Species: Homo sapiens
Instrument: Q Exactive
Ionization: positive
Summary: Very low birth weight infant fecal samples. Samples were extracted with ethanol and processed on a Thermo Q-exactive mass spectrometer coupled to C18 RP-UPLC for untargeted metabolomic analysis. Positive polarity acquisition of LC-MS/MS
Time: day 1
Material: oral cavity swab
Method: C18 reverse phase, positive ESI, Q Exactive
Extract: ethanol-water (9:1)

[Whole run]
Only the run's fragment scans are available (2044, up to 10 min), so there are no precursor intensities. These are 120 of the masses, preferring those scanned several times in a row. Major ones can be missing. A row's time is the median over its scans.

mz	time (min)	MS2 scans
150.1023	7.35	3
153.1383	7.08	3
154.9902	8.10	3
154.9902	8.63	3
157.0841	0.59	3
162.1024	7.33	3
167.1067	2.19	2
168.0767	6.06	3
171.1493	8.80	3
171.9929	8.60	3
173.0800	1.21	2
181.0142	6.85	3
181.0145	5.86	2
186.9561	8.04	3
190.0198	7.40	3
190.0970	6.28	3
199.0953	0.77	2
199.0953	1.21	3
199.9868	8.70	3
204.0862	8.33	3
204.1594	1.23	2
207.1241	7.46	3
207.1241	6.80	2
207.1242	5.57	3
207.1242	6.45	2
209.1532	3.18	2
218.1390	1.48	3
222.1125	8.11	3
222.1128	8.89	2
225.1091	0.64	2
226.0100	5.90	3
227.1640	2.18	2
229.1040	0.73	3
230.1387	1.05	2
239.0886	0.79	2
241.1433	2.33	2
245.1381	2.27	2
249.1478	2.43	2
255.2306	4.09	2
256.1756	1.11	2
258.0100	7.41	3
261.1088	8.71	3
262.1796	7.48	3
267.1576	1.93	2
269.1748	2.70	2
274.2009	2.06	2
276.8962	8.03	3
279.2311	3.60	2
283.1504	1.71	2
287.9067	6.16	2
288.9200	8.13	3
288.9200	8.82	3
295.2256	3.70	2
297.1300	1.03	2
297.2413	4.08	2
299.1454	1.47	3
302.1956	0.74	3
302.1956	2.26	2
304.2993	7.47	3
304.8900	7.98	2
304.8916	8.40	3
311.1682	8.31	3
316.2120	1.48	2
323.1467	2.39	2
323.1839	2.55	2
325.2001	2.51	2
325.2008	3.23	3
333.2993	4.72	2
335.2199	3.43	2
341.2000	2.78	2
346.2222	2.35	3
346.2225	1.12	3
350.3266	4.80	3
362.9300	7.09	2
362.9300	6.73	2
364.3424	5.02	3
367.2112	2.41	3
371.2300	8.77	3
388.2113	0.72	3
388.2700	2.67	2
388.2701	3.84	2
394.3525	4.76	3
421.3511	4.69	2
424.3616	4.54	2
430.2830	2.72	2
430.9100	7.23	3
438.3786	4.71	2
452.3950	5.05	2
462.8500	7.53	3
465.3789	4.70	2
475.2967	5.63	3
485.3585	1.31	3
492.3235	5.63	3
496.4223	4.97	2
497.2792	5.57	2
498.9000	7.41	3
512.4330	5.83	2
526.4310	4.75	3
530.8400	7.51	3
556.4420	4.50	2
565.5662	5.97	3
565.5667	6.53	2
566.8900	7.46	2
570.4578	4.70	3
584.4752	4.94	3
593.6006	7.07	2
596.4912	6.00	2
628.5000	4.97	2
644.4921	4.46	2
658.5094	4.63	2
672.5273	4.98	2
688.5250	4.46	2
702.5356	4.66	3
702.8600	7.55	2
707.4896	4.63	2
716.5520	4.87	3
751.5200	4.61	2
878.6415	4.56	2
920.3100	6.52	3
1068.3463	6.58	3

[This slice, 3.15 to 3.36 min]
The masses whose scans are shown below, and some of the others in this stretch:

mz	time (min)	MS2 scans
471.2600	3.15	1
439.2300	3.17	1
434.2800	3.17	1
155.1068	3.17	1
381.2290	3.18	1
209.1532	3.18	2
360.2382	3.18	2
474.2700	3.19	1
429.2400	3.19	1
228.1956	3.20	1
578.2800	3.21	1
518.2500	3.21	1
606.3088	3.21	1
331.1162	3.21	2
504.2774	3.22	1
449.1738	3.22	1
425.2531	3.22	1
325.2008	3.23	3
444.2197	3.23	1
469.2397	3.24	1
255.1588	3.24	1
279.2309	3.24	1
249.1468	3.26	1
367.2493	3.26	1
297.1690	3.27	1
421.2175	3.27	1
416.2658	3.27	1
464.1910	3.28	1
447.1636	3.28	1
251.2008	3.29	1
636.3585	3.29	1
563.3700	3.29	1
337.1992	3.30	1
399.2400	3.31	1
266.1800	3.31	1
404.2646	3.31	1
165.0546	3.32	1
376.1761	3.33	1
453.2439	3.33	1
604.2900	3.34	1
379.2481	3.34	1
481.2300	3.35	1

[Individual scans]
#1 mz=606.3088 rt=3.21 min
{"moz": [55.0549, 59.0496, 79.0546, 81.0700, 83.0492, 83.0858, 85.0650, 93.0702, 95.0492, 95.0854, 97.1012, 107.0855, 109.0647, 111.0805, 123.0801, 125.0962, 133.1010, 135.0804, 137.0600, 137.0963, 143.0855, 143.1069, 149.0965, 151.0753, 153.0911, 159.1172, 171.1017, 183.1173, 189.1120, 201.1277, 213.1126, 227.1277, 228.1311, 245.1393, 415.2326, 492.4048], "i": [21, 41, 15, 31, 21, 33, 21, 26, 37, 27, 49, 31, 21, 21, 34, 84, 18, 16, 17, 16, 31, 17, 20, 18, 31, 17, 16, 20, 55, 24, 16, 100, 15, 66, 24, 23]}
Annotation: Small ions: 159.1172 C12H15+, 149.0965 C10H13O+, 143.1069 C8H15O2+, 143.0855 C11H11+, 137.0963 C9H13O+, 133.1010 C10H13+, 107.0855 C8H11+, 97.1012 C7H13+, 95.0854 C7H11+, 93.0702 C7H9+, 83.0858 C6H11+, 81.0700 C6H9+, 79.0546 C6H7+, 59.0496 C3H7O+, 55.0549 C4H7+. Ranked ion formulas (unconfirmed): C28H48NO13+ 0.14. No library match.

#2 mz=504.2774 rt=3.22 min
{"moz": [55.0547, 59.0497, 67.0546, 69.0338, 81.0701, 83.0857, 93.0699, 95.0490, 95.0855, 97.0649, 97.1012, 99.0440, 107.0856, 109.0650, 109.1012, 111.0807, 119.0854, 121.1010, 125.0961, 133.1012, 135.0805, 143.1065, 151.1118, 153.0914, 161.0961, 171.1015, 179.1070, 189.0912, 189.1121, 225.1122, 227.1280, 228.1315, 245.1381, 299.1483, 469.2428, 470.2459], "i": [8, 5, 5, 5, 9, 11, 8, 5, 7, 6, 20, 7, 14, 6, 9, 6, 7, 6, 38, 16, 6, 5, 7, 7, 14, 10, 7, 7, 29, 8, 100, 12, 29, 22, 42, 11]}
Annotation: Ion C24H42NO10+, likely [M+NH4]+ of C24H38O10; structure open. This scan alone may not settle the call.
Annotated peaks:
55.0547 = C4H7+
59.0497 = C3H7O+
67.0546 = C5H7+
69.0338 = C4H5O+
81.0701 = C6H9+
83.0857 = C6H11+
93.0699 = C7H9+
95.0490 = C6H7O+
95.0855 = C7H11+
97.0649 = C6H9O+
97.1012 = C7H13+
99.0440 = C5H7O2+
107.0856 = C8H11+
109.0650 = C7H9O+
109.1012 = C8H13+
111.0807 = C7H11O+
119.0854 = C9H11+
121.1010 = C9H13+
125.0961 = C8H13O+
133.1012 = C10H13+
135.0805 = C9H11O+
143.1065 = C8H15O2+
151.1118 = C10H15O+
153.0914 = C9H13O2+
161.0961 = C11H13O+
171.1015 = C9H15O3+
179.1070 = C11H15O2+
189.0912 = C12H13O2+
189.1121 = C9H17O4+
225.1122 = C12H17O4+
227.1280 = C12H19O4+
245.1381 = C12H21O5+
299.1483 = C15H23O6+
469.2428 = C24H37O9+ loss of H2O + NH3

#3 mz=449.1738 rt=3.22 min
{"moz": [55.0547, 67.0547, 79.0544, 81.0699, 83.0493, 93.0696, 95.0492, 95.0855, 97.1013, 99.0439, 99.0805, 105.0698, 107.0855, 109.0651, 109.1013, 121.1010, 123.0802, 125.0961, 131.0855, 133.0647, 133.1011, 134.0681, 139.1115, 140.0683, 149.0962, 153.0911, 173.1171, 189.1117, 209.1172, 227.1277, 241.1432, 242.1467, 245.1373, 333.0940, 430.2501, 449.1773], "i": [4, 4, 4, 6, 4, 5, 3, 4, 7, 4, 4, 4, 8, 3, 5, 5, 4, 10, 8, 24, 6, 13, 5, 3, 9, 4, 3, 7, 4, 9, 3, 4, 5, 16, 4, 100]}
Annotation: Small ions: 133.1011 C10H13+, 131.0855 C10H11+, 121.1010 C9H13+, 109.1013 C8H13+, 109.0651 C7H9O+, 107.0855 C8H11+, 105.0698 C8H9+, 97.1013 C7H13+, 95.0855 C7H11+, 93.0696 C7H9+, 81.0699 C6H9+, 79.0544 C6H7+, 67.0547 C5H7+, 55.0547 C4H7+. Ranked ion formulas (unconfirmed): C22H29N2O6S+ 0.20. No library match.

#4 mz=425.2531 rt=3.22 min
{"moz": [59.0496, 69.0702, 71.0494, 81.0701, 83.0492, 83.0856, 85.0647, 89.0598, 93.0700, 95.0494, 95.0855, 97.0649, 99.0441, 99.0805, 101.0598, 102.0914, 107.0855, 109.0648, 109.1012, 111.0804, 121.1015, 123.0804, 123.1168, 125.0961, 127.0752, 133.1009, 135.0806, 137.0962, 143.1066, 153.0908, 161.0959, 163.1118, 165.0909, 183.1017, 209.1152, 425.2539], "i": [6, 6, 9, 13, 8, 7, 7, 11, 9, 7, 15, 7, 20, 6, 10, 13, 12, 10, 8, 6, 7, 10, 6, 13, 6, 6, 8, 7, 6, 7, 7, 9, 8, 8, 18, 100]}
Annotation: Tentative composition C21H38NaO7+. This scan alone may not settle the call.
Annotated peaks:
59.0496 = C3H7O+
69.0702 = C5H9+
71.0494 = C4H7O+
81.0701 = C6H9+
83.0492 = C5H7O+
83.0856 = C6H11+
85.0647 = C5H9O+
89.0598 = C4H9O2+
93.0700 = C7H9+
95.0494 = C6H7O+
95.0855 = C7H11+
97.0649 = C6H9O+
99.0441 = C5H7O2+
99.0805 = C6H11O+
101.0598 = C5H9O2+
107.0855 = C8H11+
109.0648 = C7H9O+
109.1012 = C8H13+
111.0804 = C7H11O+
121.1015 = C9H13+
123.0804 = C8H11O+
123.1168 = C9H15+
125.0961 = C8H13O+
127.0752 = C7H11O2+
133.1009 = C10H13+
135.0806 = C9H11O+
137.0962 = C9H13O+
143.1066 = C8H15O2+
153.0908 = C9H13O2+
161.0959 = C11H13O+
163.1118 = C11H15O+
165.0909 = C10H13O2+
183.1017 = C10H15O3+
209.1152 = C10H18NaO3+
425.2539 = C21H38NaO7+ (precursor)

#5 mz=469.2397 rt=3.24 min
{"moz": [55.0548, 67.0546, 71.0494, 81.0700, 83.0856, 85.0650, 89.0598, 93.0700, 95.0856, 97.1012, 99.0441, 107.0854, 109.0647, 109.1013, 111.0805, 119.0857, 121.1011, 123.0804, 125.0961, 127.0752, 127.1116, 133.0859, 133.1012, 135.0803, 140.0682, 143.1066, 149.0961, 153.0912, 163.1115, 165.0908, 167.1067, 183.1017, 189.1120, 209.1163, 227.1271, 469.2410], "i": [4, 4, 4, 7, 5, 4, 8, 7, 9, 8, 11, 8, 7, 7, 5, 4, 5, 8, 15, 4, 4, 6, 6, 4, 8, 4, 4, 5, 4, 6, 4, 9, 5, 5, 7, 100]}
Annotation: Comes out with scan 2, and together they fit one molecule, C24H38O10, as [M+NH4]+ there and [M+H-H2O]+ here. Going by this scan only: Tentative composition C22H38NaO9+.
Annotated peaks:
55.0548 = C4H7+
67.0546 = C5H7+
71.0494 = C4H7O+
81.0700 = C6H9+
83.0856 = C6H11+
85.0650 = C5H9O+
89.0598 = C4H9O2+
93.0700 = C7H9+
95.0856 = C7H11+
97.1012 = C7H13+
99.0441 = C5H7O2+
107.0854 = C8H11+
109.0647 = C7H9O+
109.1013 = C8H13+
111.0805 = C7H11O+
119.0857 = C9H11+
121.1011 = C9H13+
123.0804 = C8H11O+
125.0961 = C8H13O+
127.0752 = C7H11O2+
127.1116 = C8H15O+
133.0859 = C6H13O3+
133.1012 = C10H13+
135.0803 = C9H11O+
143.1066 = C8H15O2+
149.0961 = C10H13O+
153.0912 = C9H13O2+
163.1115 = C11H15O+
165.0908 = C10H13O2+
167.1067 = C10H15O2+
183.1017 = C10H15O3+
189.1120 = C9H17O4+
209.1163 = C12H17O3+
227.1271 = C12H19O4+
469.2410 = C22H38NaO9+ (precursor)

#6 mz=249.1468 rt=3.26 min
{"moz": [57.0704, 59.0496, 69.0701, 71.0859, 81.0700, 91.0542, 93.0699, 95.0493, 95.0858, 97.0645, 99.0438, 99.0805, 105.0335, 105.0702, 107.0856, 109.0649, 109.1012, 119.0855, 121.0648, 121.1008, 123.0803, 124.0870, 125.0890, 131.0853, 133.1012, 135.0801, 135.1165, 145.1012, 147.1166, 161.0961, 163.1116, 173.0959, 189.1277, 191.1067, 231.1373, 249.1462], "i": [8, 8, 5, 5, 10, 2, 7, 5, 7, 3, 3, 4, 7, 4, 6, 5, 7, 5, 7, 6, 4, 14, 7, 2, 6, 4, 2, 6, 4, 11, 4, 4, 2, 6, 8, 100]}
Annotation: Mass differences fit H2O to 231.1373. Small ions: 147.1166 C11H15+, 145.1012 C11H13+, 135.1165 C10H15+, 133.1012 C10H13+, 131.0853 C10H11+, 121.1008 C9H13+, 119.0855 C9H11+, 109.1012 C8H13+, 107.0856 C8H11+, 95.0858 C7H11+, 93.0699 C7H9+, 91.0542 C7H7+, 81.0700 C6H9+, 71.0859 C5H11+, 69.0701 C5H9+, 59.0496 C3H7O+, 57.0704 C4H9+. No formula scored well. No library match.

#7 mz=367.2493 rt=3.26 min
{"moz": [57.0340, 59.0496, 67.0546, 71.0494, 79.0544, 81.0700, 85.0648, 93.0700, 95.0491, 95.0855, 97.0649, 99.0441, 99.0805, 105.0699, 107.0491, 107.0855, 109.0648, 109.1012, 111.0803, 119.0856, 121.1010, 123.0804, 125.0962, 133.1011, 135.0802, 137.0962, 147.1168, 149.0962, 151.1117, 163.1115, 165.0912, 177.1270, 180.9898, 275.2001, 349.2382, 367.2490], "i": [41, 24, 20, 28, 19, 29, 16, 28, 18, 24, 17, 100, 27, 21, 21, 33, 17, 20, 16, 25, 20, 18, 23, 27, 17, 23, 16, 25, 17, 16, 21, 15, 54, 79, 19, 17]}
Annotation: A weak lead: MG 18:4;O, C21H34O5, [M+H]+. This scan alone may not settle the call.
Annotated peaks:
57.0340 = C3H5O+
59.0496 = C3H7O+
67.0546 = C5H7+
71.0494 = C4H7O+
79.0544 = C6H7+
81.0700 = C6H9+
85.0648 = C5H9O+
93.0700 = C7H9+
95.0491 = C6H7O+
95.0855 = C7H11+
97.0649 = C6H9O+
99.0441 = C5H7O2+
99.0805 = C6H11O+
105.0699 = C8H9+
107.0491 = C7H7O+
107.0855 = C8H11+
109.0648 = C7H9O+
109.1012 = C8H13+
111.0803 = C7H11O+
119.0856 = C9H11+
121.1010 = C9H13+
123.0804 = C8H11O+
125.0962 = C8H13O+
133.1011 = C10H13+
135.0802 = C9H11O+
137.0962 = C9H13O+
147.1168 = C11H15+
149.0962 = C10H13O+
151.1117 = C10H15O+
163.1115 = C11H15O+
165.0912 = C10H13O2+
177.1270 = C12H17O+
275.2001 = C18H27O2+ loss of C3H8O3
349.2382 = C21H33O4+ loss of H2O
367.2490 = C21H35O5+ (precursor)

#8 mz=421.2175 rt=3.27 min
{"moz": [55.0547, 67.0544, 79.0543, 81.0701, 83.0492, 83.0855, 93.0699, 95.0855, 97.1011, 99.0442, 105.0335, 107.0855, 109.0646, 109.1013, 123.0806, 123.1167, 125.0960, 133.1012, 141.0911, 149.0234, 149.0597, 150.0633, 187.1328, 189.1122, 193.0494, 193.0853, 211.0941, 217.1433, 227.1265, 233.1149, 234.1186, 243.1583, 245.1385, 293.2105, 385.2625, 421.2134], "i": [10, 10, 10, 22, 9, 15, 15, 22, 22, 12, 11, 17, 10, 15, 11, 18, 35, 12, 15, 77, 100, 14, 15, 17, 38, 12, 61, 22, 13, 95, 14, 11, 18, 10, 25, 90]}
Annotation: Small ions: 133.1012 C10H13+, 123.1167 C9H15+, 109.1013 C8H13+, 107.0855 C8H11+, 97.1011 C7H13+, 95.0855 C7H11+, 93.0699 C7H9+, 83.0855 C6H11+, 81.0701 C6H9+, 79.0543 C6H7+, 67.0544 C5H7+, 55.0547 C4H7+. No formula scored well. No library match.

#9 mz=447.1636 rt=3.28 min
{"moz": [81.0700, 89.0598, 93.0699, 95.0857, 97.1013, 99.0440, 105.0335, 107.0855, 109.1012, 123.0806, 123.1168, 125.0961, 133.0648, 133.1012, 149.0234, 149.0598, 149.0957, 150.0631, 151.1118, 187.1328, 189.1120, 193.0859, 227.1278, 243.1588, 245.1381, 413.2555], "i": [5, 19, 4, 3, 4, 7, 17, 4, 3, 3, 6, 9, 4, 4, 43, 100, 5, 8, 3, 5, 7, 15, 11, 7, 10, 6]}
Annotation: Tentative composition C23H27O9+.
Annotated peaks:
81.0700 = C6H9+
89.0598 = C4H9O2+
99.0440 = C5H7O2+
105.0335 = C7H5O+
107.0855 = C8H11+
123.1168 = C9H15+
125.0961 = C8H13O+
133.1012 = C10H13+
149.0234 = C8H5O3+
149.0598 = C9H9O2+
149.0957 = C10H13O+
187.1328 = C10H19O3+
189.1120 = C9H17O4+
193.0859 = C11H13O3+
227.1278 = C12H19O4+
245.1381 = C12H21O5+

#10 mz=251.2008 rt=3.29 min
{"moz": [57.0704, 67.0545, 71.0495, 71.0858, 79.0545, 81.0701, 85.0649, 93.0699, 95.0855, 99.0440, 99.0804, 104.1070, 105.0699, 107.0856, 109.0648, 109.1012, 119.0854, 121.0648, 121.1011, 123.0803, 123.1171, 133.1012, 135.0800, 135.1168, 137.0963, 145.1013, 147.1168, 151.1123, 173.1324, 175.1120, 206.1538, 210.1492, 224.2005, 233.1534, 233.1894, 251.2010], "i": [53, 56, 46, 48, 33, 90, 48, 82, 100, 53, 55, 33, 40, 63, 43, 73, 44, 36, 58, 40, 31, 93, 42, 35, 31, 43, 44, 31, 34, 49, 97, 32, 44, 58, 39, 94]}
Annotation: Ion C16H27O2+, likely [M+H]+ of C16H26O2; structure open.
Annotated peaks:
57.0704 = C4H9+
67.0545 = C5H7+
71.0495 = C4H7O+
71.0858 = C5H11+
79.0545 = C6H7+
81.0701 = C6H9+
85.0649 = C5H9O+
93.0699 = C7H9+
95.0855 = C7H11+
99.0440 = C5H7O2+
99.0804 = C6H11O+
105.0699 = C8H9+
107.0856 = C8H11+
109.0648 = C7H9O+
109.1012 = C8H13+
119.0854 = C9H11+
121.0648 = C8H9O+
121.1011 = C9H13+
123.0803 = C8H11O+
123.1171 = C9H15+
133.1012 = C10H13+
135.0800 = C9H11O+
135.1168 = C10H15+
137.0963 = C9H13O+
147.1168 = C11H15+
151.1123 = C10H15O+
173.1324 = C13H17+
233.1894 = C16H25O+ loss of H2O
251.2010 = C16H27O2+ (precursor)

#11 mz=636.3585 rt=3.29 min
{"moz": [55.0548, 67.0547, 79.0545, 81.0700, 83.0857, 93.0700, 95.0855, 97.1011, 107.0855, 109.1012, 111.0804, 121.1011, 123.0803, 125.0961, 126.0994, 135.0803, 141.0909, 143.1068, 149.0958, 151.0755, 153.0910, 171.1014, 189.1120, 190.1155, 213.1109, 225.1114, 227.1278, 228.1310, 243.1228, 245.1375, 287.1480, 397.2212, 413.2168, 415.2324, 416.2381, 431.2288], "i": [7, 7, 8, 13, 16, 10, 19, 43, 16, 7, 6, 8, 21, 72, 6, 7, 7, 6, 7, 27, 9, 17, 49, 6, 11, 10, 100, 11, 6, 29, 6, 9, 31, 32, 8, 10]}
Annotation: Tentative composition C30H54NO13+.
Annotated peaks:
55.0548 = C4H7+
67.0547 = C5H7+
79.0545 = C6H7+
81.0700 = C6H9+
83.0857 = C6H11+
93.0700 = C7H9+
95.0855 = C7H11+
97.1011 = C7H13+
107.0855 = C8H11+
109.1012 = C8H13+
111.0804 = C7H11O+
121.1011 = C9H13+
123.0803 = C8H11O+
125.0961 = C8H13O+
135.0803 = C9H11O+
141.0909 = C8H13O2+
143.1068 = C8H15O2+
149.0958 = C10H13O+
151.0755 = C9H11O2+
153.0910 = C9H13O2+
171.1014 = C9H15O3+
189.1120 = C9H17O4+
213.1109 = C11H17O4+
225.1114 = C12H17O4+
227.1278 = C12H19O4+
243.1228 = C12H19O5+
245.1375 = C12H21O5+
287.1480 = C14H23O6+
397.2212 = C21H33O7+
413.2168 = C21H33O8+
415.2324 = C21H35O8+
431.2288 = C21H35O9+

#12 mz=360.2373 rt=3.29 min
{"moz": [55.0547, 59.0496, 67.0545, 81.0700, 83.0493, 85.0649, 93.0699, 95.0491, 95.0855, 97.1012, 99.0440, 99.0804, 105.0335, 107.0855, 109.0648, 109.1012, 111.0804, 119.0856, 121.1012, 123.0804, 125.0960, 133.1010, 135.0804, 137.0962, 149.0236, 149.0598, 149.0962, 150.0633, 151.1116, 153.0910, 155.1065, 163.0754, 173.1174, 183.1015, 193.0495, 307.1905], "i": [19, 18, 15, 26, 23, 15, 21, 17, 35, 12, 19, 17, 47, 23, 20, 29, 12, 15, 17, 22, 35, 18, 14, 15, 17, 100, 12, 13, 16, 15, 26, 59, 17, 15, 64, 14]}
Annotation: Ion C18H34NO6+, likely [M+NH4]+ of C18H30O6; structure open.
Annotated peaks:
55.0547 = C4H7+
59.0496 = C3H7O+
67.0545 = C5H7+
81.0700 = C6H9+
83.0493 = C5H7O+
85.0649 = C5H9O+
93.0699 = C7H9+
95.0491 = C6H7O+
95.0855 = C7H11+
97.1012 = C7H13+
99.0440 = C5H7O2+
99.0804 = C6H11O+
105.0335 = C7H5O+
107.0855 = C8H11+
109.0648 = C7H9O+
109.1012 = C8H13+
111.0804 = C7H11O+
119.0856 = C9H11+
121.1012 = C9H13+
123.0804 = C8H11O+
125.0960 = C8H13O+
133.1010 = C10H13+
135.0804 = C9H11O+
137.0962 = C9H13O+
149.0236 = C8H5O3+
149.0598 = C9H9O2+
149.0962 = C10H13O+
151.1116 = C10H15O+
153.0910 = C9H13O2+
155.1065 = C9H15O2+
163.0754 = C10H11O2+
173.1174 = C9H17O3+
183.1015 = C10H15O3+
193.0495 = C10H9O4+
307.1905 = C18H27O4+ loss of 2 H2O + NH3

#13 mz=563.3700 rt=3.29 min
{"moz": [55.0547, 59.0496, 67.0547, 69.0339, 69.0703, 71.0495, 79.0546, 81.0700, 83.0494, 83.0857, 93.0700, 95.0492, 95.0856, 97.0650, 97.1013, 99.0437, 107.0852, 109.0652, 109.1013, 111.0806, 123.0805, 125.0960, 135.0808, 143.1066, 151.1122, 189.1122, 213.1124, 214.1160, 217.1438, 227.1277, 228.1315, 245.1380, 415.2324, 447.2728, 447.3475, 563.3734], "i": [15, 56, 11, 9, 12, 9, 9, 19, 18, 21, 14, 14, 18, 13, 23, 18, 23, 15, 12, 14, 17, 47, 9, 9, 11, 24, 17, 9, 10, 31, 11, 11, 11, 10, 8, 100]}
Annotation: Small ions: 151.1122 C10H15O+, 135.0808 C9H11O+, 109.1013 C8H13+, 109.0652 C7H9O+, 107.0852 C8H11+, 97.1013 C7H13+, 95.0856 C7H11+, 93.0700 C7H9+, 83.0857 C6H11+, 81.0700 C6H9+, 79.0546 C6H7+, 71.0495 C4H7O+, 69.0703 C5H9+, 69.0339 C4H5O+, 67.0547 C5H7+, 59.0496 C3H7O+, 55.0547 C4H7+. Ranked ion formulas (unconfirmed): C29H56O8P+ 0.31; C31H51N2O7+ 0.12; C36H51O5+ 0.08. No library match.

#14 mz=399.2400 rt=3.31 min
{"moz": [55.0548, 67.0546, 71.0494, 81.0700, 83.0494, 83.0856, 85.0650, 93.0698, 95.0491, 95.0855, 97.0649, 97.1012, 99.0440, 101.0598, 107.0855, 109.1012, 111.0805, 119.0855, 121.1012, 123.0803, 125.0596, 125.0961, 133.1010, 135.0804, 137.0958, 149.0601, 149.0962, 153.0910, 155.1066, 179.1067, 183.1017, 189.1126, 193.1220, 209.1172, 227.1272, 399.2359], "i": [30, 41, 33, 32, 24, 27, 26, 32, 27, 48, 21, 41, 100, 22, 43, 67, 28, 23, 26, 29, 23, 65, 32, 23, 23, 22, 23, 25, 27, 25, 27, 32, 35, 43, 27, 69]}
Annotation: Tentative composition C21H35O7+.
Annotated peaks:
55.0548 = C4H7+
67.0546 = C5H7+
71.0494 = C4H7O+
81.0700 = C6H9+
83.0494 = C5H7O+
83.0856 = C6H11+
85.0650 = C5H9O+
93.0698 = C7H9+
95.0491 = C6H7O+
95.0855 = C7H11+
97.0649 = C6H9O+
97.1012 = C7H13+
99.0440 = C5H7O2+
101.0598 = C5H9O2+
107.0855 = C8H11+
109.1012 = C8H13+
111.0805 = C7H11O+
119.0855 = C9H11+
121.1012 = C9H13+
123.0803 = C8H11O+
125.0596 = C7H9O2+
125.0961 = C8H13O+
133.1010 = C10H13+
135.0804 = C9H11O+
137.0958 = C9H13O+
149.0601 = C9H9O2+
149.0962 = C10H13O+
153.0910 = C9H13O2+
155.1066 = C9H15O2+
179.1067 = C11H15O2+
183.1017 = C10H15O3+
189.1126 = C9H17O4+
193.1220 = C12H17O2+
209.1172 = C12H17O3+
227.1272 = C12H19O4+
399.2359 = C21H35O7+ (precursor)

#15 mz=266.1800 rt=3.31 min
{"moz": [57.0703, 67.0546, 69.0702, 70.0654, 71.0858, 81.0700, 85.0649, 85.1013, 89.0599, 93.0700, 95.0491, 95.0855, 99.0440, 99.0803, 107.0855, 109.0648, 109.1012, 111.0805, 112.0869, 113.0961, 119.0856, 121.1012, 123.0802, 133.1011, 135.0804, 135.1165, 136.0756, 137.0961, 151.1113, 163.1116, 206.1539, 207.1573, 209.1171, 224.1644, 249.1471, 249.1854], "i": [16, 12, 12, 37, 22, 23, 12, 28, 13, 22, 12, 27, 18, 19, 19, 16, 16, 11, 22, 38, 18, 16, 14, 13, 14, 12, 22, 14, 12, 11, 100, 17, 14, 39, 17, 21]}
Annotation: Small ions: 89.0599 C4H9O2+, 85.1013 C6H13+, 71.0858 C5H11+, 57.0703 C4H9+. No formula scored well. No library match.

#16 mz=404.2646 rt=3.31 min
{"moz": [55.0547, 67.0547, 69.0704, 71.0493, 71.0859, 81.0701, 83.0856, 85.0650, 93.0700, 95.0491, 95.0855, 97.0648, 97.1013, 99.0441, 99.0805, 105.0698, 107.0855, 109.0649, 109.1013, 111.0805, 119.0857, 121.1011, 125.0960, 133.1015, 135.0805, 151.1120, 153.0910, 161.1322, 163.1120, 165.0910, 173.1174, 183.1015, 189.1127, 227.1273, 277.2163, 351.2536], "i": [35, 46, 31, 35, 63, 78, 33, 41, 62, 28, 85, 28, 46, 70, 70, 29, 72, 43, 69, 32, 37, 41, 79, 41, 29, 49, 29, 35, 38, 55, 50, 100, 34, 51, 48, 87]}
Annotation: Ion C20H38NO7+, likely [M+NH4]+ of C20H34O7; structure open.
Annotated peaks:
55.0547 = C4H7+
67.0547 = C5H7+
69.0704 = C5H9+
71.0493 = C4H7O+
71.0859 = C5H11+
81.0701 = C6H9+
83.0856 = C6H11+
85.0650 = C5H9O+
93.0700 = C7H9+
95.0491 = C6H7O+
95.0855 = C7H11+
97.0648 = C6H9O+
97.1013 = C7H13+
99.0441 = C5H7O2+
99.0805 = C6H11O+
105.0698 = C8H9+
107.0855 = C8H11+
109.0649 = C7H9O+
109.1013 = C8H13+
111.0805 = C7H11O+
119.0857 = C9H11+
121.1011 = C9H13+
125.0960 = C8H13O+
133.1015 = C10H13+
135.0805 = C9H11O+
151.1120 = C10H15O+
153.0910 = C9H13O2+
161.1322 = C12H17+
163.1120 = C11H15O+
165.0910 = C10H13O2+
173.1174 = C9H17O3+
183.1015 = C10H15O3+
189.1127 = C9H17O4+
227.1273 = C12H19O4+
277.2163 = C18H29O2+

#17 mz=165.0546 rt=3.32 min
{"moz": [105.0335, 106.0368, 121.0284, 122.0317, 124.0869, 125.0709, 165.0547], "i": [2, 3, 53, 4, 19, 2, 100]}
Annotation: Tentative composition C9H9O3+.
Annotated peaks:
105.0335 = C7H5O+ loss of C2H4O2
121.0284 = C7H5O2+ loss of C2H4O
165.0547 = C9H9O3+ (precursor)

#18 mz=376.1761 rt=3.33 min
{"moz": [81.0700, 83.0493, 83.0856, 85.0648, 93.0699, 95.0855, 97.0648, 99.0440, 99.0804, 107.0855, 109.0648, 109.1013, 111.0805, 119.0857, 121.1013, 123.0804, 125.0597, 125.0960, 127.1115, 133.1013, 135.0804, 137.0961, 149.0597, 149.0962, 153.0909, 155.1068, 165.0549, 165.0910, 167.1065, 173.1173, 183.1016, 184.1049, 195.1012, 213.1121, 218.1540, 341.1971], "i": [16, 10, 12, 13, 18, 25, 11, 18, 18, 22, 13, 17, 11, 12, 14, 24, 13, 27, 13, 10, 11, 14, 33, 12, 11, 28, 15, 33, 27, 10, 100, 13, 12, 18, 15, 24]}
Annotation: Tentative composition C20H26NO6+. This scan alone may not settle the call.
Annotated peaks:
81.0700 = C6H9+
83.0493 = C5H7O+
83.0856 = C6H11+
85.0648 = C5H9O+
93.0699 = C7H9+
95.0855 = C7H11+
97.0648 = C6H9O+
99.0440 = C5H7O2+
99.0804 = C6H11O+
107.0855 = C8H11+
109.0648 = C7H9O+
109.1013 = C8H13+
111.0805 = C7H11O+
119.0857 = C9H11+
121.1013 = C9H13+
123.0804 = C8H11O+
125.0597 = C7H9O2+
125.0960 = C8H13O+
127.1115 = C8H15O+
133.1013 = C10H13+
135.0804 = C9H11O+
137.0961 = C9H13O+
149.0597 = C9H9O2+
149.0962 = C10H13O+
153.0909 = C9H13O2+
155.1068 = C9H15O2+
165.0549 = C9H9O3+
165.0910 = C10H13O2+
167.1065 = C10H15O2+
173.1173 = C9H17O3+
183.1016 = C10H15O3+
195.1012 = C11H15O3+
213.1121 = C11H17O4+
218.1540 = C14H20NO+

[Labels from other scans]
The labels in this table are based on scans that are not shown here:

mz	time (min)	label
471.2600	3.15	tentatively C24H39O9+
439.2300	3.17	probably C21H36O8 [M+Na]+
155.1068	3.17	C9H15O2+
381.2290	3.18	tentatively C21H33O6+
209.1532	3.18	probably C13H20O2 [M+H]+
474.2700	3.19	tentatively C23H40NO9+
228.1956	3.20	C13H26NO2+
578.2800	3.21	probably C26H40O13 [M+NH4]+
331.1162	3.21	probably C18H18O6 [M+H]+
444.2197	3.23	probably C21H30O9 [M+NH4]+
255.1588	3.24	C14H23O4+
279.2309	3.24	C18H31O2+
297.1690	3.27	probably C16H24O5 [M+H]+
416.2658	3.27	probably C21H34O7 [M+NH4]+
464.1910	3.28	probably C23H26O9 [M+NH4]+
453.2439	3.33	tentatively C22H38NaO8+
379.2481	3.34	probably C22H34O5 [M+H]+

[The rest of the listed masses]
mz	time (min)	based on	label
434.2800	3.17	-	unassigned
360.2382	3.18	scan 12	probably C18H30O6 [M+NH4]+, in a PEG-type series, so probably a contaminant
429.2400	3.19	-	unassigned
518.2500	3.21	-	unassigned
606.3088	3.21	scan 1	unassigned
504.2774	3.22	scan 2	probably C24H38O10 [M+NH4]+
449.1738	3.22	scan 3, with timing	probably [M+Na]+ of the molecule that gives 444.2197 (C21H30O9)
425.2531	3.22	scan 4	tentatively C21H38NaO7+
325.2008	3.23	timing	probably [M+H-H2O]+ of the molecule that gives 360.2382 (C18H30O6), in a PEG-type series, so probably a contaminant
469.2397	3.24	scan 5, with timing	tentatively C22H38NaO9+, though it may just be [M+H-H2O]+ of the molecule that gives 504.2774 (C24H38O10)
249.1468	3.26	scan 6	unassigned
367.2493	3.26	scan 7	tentatively MG 18:4;O, C21H34O5 [M+H]+
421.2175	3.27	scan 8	unassigned
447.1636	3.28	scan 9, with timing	probably [M+H]+ of the molecule that gives 464.1910 (C23H26O9)
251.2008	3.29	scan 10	probably C16H26O2 [M+H]+
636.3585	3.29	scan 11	tentatively C30H54NO13+
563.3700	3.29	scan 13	unassigned
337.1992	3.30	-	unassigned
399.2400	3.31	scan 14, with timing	probably [M+H]+ of the molecule that gives 416.2658 (C21H34O7)
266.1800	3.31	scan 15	unassigned
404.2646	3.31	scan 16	probably C20H34O7 [M+NH4]+, in a PEG-type series, so probably a contaminant
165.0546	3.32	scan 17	tentatively C9H9O3+
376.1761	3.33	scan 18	tentatively C20H26NO6+
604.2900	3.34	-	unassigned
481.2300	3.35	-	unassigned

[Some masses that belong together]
- At 3.18 min, 2 masses probably come from one molecule, C18H30O6, in a PEG-type series, so probably a contaminant: 360.2382 [M+NH4]+ and 325.2008 [M+H-H2O]+.
- At 3.23 min, 2 masses probably come from one molecule, C21H30O9: 444.2197 [M+NH4]+ and 449.1738 [M+Na]+.
- At 3.27 min, 2 masses probably come from one molecule, C21H34O7: 416.2658 [M+NH4]+ and 399.2400 [M+H]+.
- At 3.28 min, 2 masses probably come from one molecule, C23H26O9: 464.1910 [M+NH4]+ and 447.1636 [M+H]+.